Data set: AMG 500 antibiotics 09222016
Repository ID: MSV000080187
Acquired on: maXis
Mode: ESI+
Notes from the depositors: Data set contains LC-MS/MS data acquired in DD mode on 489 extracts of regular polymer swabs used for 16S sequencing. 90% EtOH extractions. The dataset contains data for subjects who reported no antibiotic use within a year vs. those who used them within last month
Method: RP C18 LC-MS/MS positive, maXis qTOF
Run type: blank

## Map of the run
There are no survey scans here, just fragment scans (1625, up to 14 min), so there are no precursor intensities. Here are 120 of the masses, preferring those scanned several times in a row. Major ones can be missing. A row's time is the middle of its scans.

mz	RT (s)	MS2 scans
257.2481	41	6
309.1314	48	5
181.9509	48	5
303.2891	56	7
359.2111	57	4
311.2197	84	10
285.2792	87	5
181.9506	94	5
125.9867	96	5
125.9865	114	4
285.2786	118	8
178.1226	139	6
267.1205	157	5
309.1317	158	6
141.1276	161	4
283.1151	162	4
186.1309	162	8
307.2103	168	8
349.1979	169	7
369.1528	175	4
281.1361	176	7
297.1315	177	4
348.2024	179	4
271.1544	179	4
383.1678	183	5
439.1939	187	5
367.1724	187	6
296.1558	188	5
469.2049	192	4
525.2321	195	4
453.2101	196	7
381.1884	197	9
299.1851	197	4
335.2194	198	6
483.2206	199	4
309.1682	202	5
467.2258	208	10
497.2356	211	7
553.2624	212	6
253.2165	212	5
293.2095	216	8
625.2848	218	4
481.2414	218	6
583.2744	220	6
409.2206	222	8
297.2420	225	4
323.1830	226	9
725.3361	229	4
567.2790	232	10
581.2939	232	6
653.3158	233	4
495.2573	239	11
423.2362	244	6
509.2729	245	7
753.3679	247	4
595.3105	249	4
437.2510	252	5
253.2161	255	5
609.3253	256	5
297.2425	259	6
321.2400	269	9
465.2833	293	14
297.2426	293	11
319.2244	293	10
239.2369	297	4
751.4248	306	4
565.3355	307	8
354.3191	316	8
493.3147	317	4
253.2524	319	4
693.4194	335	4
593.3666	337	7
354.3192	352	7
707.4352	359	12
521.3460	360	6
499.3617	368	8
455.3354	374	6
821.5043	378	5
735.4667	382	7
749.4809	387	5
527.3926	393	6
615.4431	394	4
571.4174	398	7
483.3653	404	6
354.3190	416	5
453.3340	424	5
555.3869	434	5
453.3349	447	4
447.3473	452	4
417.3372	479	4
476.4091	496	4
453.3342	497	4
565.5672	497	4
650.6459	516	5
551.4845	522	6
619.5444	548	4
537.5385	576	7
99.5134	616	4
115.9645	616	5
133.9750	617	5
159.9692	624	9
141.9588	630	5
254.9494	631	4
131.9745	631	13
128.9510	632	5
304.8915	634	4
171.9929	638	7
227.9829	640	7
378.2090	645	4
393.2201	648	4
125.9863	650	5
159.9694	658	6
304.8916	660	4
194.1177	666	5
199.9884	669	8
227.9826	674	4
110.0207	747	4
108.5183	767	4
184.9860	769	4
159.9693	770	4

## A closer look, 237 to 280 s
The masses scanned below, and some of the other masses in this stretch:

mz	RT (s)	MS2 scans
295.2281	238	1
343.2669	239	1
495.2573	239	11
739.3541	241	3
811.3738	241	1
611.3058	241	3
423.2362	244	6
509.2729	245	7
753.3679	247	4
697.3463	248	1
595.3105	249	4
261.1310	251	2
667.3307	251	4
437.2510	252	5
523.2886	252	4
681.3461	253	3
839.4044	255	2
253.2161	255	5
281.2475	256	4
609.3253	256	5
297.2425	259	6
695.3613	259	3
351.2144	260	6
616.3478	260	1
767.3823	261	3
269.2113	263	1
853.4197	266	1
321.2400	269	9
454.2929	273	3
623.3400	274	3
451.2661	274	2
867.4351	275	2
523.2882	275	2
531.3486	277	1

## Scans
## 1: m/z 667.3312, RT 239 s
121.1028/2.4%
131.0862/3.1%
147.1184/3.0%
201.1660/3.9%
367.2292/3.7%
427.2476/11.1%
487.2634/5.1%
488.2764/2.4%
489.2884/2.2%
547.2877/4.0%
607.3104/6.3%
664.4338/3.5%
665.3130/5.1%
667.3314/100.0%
Losses from the precursor: C2H4O2 to 607.3104. By mass alone: 131.0862 C10H11+.

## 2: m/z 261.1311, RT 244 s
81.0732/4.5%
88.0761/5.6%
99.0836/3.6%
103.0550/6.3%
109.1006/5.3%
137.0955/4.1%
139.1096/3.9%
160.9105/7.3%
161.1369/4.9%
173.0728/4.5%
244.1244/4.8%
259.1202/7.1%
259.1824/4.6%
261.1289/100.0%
Best ion formula, uncertain: C10H22NaO6+. A better scan would help confirm this.

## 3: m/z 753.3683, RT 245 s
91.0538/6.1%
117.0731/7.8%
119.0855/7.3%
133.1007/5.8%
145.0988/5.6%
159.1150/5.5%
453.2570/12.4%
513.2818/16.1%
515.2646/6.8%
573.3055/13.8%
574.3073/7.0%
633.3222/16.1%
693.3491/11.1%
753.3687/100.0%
Losses from the precursor: C2H4O2 to 693.3491, C6H12O6 to 573.3055. By mass alone: 133.1007 C10H13+, 119.0855 C9H11+, 91.0538 C7H7+.

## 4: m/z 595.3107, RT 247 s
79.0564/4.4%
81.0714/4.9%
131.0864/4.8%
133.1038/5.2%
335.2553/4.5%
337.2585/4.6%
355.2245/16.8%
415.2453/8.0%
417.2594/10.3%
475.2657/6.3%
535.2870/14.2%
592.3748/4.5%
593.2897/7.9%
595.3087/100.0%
Losses from the precursor: C2H4O2 to 535.2870, C6H12O6 to 415.2453. By mass alone: 131.0864 C10H11+.

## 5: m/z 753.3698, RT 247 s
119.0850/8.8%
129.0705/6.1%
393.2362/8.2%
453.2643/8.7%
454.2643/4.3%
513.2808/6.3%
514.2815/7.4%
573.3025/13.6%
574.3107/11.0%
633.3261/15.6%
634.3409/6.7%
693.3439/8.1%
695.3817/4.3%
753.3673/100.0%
Losses from the precursor: C6H12O6 to 573.3025. By mass alone: 129.0705 C10H9+, 119.0850 C9H11+.

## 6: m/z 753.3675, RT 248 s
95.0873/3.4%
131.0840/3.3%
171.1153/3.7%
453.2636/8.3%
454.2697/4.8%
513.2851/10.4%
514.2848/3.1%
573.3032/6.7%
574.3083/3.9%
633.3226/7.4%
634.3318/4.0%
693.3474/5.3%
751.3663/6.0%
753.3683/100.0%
Losses from the precursor: C2H4O2 to 693.3474, C6H12O6 to 573.3032.

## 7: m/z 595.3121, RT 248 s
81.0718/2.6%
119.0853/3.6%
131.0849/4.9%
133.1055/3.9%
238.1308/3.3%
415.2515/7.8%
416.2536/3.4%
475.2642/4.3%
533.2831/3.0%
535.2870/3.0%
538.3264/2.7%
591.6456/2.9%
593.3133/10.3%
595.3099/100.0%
Best ion formula, uncertain: C31H47O11+.

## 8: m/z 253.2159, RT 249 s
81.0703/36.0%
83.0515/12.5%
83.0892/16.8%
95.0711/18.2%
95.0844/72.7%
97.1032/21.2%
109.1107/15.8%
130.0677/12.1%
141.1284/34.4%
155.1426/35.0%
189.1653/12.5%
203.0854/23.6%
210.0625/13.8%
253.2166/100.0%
Likely formula C16H28O2 ([M+H]+, ion C16H29O2+).

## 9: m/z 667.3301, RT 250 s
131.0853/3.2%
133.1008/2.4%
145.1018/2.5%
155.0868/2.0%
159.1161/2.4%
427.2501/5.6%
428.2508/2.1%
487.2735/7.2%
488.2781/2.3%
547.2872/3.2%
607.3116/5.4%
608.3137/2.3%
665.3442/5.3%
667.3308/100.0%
Best ion formula, uncertain: C32H52NaO13+. Confidence 0.54.
Assigned peaks:
  m/z 131.0853 C10H11+
  m/z 133.1008 C10H13+
  m/z 145.1018 C11H13+
  m/z 159.1161 C12H15+
  m/z 487.2735 C21H43O12+
  m/z 667.3308 precursor

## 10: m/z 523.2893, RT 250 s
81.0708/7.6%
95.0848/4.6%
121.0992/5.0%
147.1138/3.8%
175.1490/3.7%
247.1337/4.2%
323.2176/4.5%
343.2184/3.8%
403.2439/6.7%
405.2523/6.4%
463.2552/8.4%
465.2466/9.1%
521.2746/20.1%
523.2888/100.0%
Best ion formula, uncertain: C26H44NaO9+. A better scan would help confirm this.

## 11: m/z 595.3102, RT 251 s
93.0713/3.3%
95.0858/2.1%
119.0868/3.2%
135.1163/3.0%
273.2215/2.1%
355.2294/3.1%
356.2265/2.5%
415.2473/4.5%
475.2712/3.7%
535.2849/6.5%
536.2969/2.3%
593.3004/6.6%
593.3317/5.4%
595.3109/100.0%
Losses from the precursor: C6H12O6 to 415.2473. By mass alone: 135.1163 C10H15+, 95.0858 C7H11+.

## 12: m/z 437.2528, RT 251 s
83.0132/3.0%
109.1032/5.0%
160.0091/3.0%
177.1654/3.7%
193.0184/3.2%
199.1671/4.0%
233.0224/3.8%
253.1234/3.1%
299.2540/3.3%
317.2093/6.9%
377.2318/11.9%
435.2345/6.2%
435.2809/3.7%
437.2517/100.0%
Best ion formula, uncertain: C22H38NaO7+. A better scan would help confirm this.

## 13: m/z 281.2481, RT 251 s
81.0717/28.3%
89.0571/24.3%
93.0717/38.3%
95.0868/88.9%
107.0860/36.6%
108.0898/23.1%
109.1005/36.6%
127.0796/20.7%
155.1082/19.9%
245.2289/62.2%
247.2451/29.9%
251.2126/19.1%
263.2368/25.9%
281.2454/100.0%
Ion formula C18H33O2+; adduct and structure open. Some main peaks are unassigned, so the spectrum may be mixed.

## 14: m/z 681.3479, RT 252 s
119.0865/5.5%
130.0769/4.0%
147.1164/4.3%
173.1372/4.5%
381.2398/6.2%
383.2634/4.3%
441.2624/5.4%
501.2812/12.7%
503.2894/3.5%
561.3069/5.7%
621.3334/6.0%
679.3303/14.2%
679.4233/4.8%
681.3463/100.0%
Formula only (level 4): C38H42F2N8O2, [M+H]+.
Assigned peaks:
  m/z 130.0769 C5H9FN3+
  m/z 147.1164 C11H15+
  m/z 621.3334 C37H42FN6O2+
  m/z 681.3463 precursor

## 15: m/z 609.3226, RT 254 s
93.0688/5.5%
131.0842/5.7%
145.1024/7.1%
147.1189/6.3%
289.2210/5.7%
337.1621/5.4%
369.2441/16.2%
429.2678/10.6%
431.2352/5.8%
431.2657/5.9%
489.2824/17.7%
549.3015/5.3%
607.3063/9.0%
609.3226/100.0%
Losses from the precursor: C2H4O2 to 549.3015.

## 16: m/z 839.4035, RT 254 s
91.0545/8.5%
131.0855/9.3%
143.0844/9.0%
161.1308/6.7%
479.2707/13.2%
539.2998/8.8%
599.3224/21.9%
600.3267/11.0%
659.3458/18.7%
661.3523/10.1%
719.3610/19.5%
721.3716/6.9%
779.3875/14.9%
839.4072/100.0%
Best ion formula, uncertain: C40H64NaO17+. Confidence 0.57.
Assigned peaks:
  m/z 91.0545 C7H7+
  m/z 131.0855 C10H11+
  m/z 143.0844 C11H11+
  m/z 600.3267 C32H49NaO9+•
  m/z 661.3523 C34H54NaO11+
  m/z 779.3875 C40H59O15+
  m/z 839.4072 precursor

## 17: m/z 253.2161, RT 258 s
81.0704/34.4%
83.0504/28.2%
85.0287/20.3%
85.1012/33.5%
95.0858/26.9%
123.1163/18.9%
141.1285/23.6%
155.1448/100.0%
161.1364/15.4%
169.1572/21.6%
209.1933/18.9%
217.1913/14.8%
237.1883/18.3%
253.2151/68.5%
Best ion formula, uncertain: C16H29O2+.

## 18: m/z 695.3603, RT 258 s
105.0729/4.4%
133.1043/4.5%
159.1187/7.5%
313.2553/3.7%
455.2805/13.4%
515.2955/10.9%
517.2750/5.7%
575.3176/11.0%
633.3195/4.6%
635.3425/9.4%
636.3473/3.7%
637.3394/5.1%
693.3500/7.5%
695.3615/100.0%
Best ion formula, uncertain: C36H55O13+. A better scan would help confirm this.

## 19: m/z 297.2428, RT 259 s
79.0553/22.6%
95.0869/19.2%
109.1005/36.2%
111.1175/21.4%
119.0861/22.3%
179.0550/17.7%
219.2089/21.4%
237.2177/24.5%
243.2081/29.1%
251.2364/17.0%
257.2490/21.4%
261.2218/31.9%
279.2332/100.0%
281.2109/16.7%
Ion formula C18H33O3+; adduct and structure open. Confidence 0.99.
Assigned peaks:
  m/z 109.1005 C8H13+
  m/z 111.1175 C8H15+
  m/z 119.0861 C9H11+
  m/z 251.2364 C17H31O+
  m/z 261.2218 C18H29O+
  m/z 279.2332 C18H31O2+
  m/z 281.2109 C17H29O3+

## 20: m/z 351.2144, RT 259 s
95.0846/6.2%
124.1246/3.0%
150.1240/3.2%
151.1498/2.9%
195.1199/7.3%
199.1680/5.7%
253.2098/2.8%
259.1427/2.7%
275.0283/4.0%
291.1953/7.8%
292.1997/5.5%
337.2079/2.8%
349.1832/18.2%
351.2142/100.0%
Not annotated.

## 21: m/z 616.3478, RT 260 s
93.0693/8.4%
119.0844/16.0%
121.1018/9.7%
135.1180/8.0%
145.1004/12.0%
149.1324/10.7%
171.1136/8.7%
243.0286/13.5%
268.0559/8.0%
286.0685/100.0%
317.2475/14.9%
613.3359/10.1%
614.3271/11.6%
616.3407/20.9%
Best ion formula, uncertain: C27H55NO12P+. A better scan would help confirm this. Confidence 0.63.
Possible structures for C27H54NO12P [M+H]+ (probability):
  CCCCCCCCCCCCCCCC(=O)OCC(O)COP(=O)(O)OCCNCC1(O)OCC(O)C(O)C1O 19%
  CCCCCCCCCCCCCCCC(=O)OC(CO)COP(=O)(O)OCCNCC1(O)OCC(O)C(O)C1O 6%
  something else 75%
Assigned peaks:
  m/z 93.0693 C7H9+
  m/z 119.0844 C9H11+
  m/z 121.1018 C9H13+
  m/z 145.1004 C11H13+
  m/z 149.1324 C11H17+
  m/z 243.0286 C13H7O5+
  m/z 286.0685 C8H17NO8P+
  m/z 317.2475 C21H33O2+
  m/z 616.3407 precursor

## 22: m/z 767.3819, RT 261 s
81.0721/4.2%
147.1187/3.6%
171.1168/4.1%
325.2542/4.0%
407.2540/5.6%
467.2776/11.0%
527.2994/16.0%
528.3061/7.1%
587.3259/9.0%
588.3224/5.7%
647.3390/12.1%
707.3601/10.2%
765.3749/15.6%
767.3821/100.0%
Losses from the precursor: C2H4O2 to 707.3601. By mass alone: 171.1168 C13H15+.

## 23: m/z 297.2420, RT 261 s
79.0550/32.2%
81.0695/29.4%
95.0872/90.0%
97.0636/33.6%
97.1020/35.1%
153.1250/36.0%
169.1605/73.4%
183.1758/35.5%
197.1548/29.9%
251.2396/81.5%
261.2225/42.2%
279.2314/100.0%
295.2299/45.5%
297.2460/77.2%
Losses from the precursor: H2O to 279.2314. By mass alone: 97.1020 C7H13+, 81.0695 C6H9+, 79.0550 C6H7+.

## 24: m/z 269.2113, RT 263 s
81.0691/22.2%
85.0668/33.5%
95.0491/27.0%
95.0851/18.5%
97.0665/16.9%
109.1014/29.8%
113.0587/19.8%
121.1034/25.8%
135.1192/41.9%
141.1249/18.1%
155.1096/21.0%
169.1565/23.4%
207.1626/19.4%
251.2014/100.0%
Ion formula C16H29O3+; adduct and structure open. Some main peaks are unassigned, so the spectrum may be mixed.

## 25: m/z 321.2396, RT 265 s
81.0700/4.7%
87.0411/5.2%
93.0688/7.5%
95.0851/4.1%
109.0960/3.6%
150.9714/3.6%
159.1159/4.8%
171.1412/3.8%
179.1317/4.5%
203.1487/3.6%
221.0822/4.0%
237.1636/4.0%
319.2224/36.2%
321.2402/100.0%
Ion formula C18H34NaO3+; adduct and structure open. Another ion of the same compound would help confirm this.

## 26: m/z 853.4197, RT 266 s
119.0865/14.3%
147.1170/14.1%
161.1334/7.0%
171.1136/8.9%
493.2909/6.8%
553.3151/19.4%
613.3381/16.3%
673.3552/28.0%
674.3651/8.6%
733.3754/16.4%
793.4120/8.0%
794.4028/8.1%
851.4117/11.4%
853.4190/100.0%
Losses from the precursor: C6H12O6 to 673.3552. By mass alone: 161.1334 C12H17+, 147.1170 C11H15+, 119.0865 C9H11+.

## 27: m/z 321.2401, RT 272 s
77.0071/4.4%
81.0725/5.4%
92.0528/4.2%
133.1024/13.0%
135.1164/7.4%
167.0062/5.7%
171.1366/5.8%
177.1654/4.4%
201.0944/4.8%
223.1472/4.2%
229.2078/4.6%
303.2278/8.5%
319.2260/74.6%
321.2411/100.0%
Best ion formula, uncertain: C18H34NaO3+.

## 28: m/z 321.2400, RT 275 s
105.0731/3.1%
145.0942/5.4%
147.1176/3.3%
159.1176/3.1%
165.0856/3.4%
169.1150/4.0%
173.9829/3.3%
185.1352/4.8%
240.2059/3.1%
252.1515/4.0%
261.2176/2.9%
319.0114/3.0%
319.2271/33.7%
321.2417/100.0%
Unassigned.

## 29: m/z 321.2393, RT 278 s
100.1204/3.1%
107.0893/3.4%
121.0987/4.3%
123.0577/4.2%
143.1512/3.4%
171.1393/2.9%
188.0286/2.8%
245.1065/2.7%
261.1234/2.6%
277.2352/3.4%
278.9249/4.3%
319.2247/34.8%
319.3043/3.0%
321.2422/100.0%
Best ion formula, uncertain: C18H34NaO3+. Another ion of the same compound would help confirm this.

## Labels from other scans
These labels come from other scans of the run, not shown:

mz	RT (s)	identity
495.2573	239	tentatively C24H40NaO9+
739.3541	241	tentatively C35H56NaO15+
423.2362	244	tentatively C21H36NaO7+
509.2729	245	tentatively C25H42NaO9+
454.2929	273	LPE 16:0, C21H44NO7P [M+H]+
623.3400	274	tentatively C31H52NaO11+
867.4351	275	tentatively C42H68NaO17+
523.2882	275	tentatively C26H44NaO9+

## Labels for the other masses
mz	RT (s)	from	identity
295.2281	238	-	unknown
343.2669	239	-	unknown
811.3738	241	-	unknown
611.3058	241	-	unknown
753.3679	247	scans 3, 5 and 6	unknown
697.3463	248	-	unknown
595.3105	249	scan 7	tentatively C31H47O11+
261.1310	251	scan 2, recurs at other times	tentatively C10H22NaO6+ (perhaps background, or a peak's tail)
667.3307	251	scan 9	tentatively C32H52NaO13+
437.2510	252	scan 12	tentatively C22H38NaO7+
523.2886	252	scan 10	tentatively C26H44NaO9+
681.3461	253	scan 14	probably C38H42F2N8O2 [M+H]+
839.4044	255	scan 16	tentatively C40H64NaO17+
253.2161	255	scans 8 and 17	probably C16H28O2 [M+H]+
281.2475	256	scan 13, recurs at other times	probably C18H33O2+ (the spectrum may be mixed) (perhaps background, or a peak's tail)
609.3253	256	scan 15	unknown
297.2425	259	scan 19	C18H33O3+
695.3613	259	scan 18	tentatively C36H55O13+
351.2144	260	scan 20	unknown
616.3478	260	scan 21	tentatively C27H55NO12P+
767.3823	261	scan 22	unknown
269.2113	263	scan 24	probably C16H29O3+ (the spectrum may be mixed)
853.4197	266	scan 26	unknown
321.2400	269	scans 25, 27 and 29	probably C18H34NaO3+
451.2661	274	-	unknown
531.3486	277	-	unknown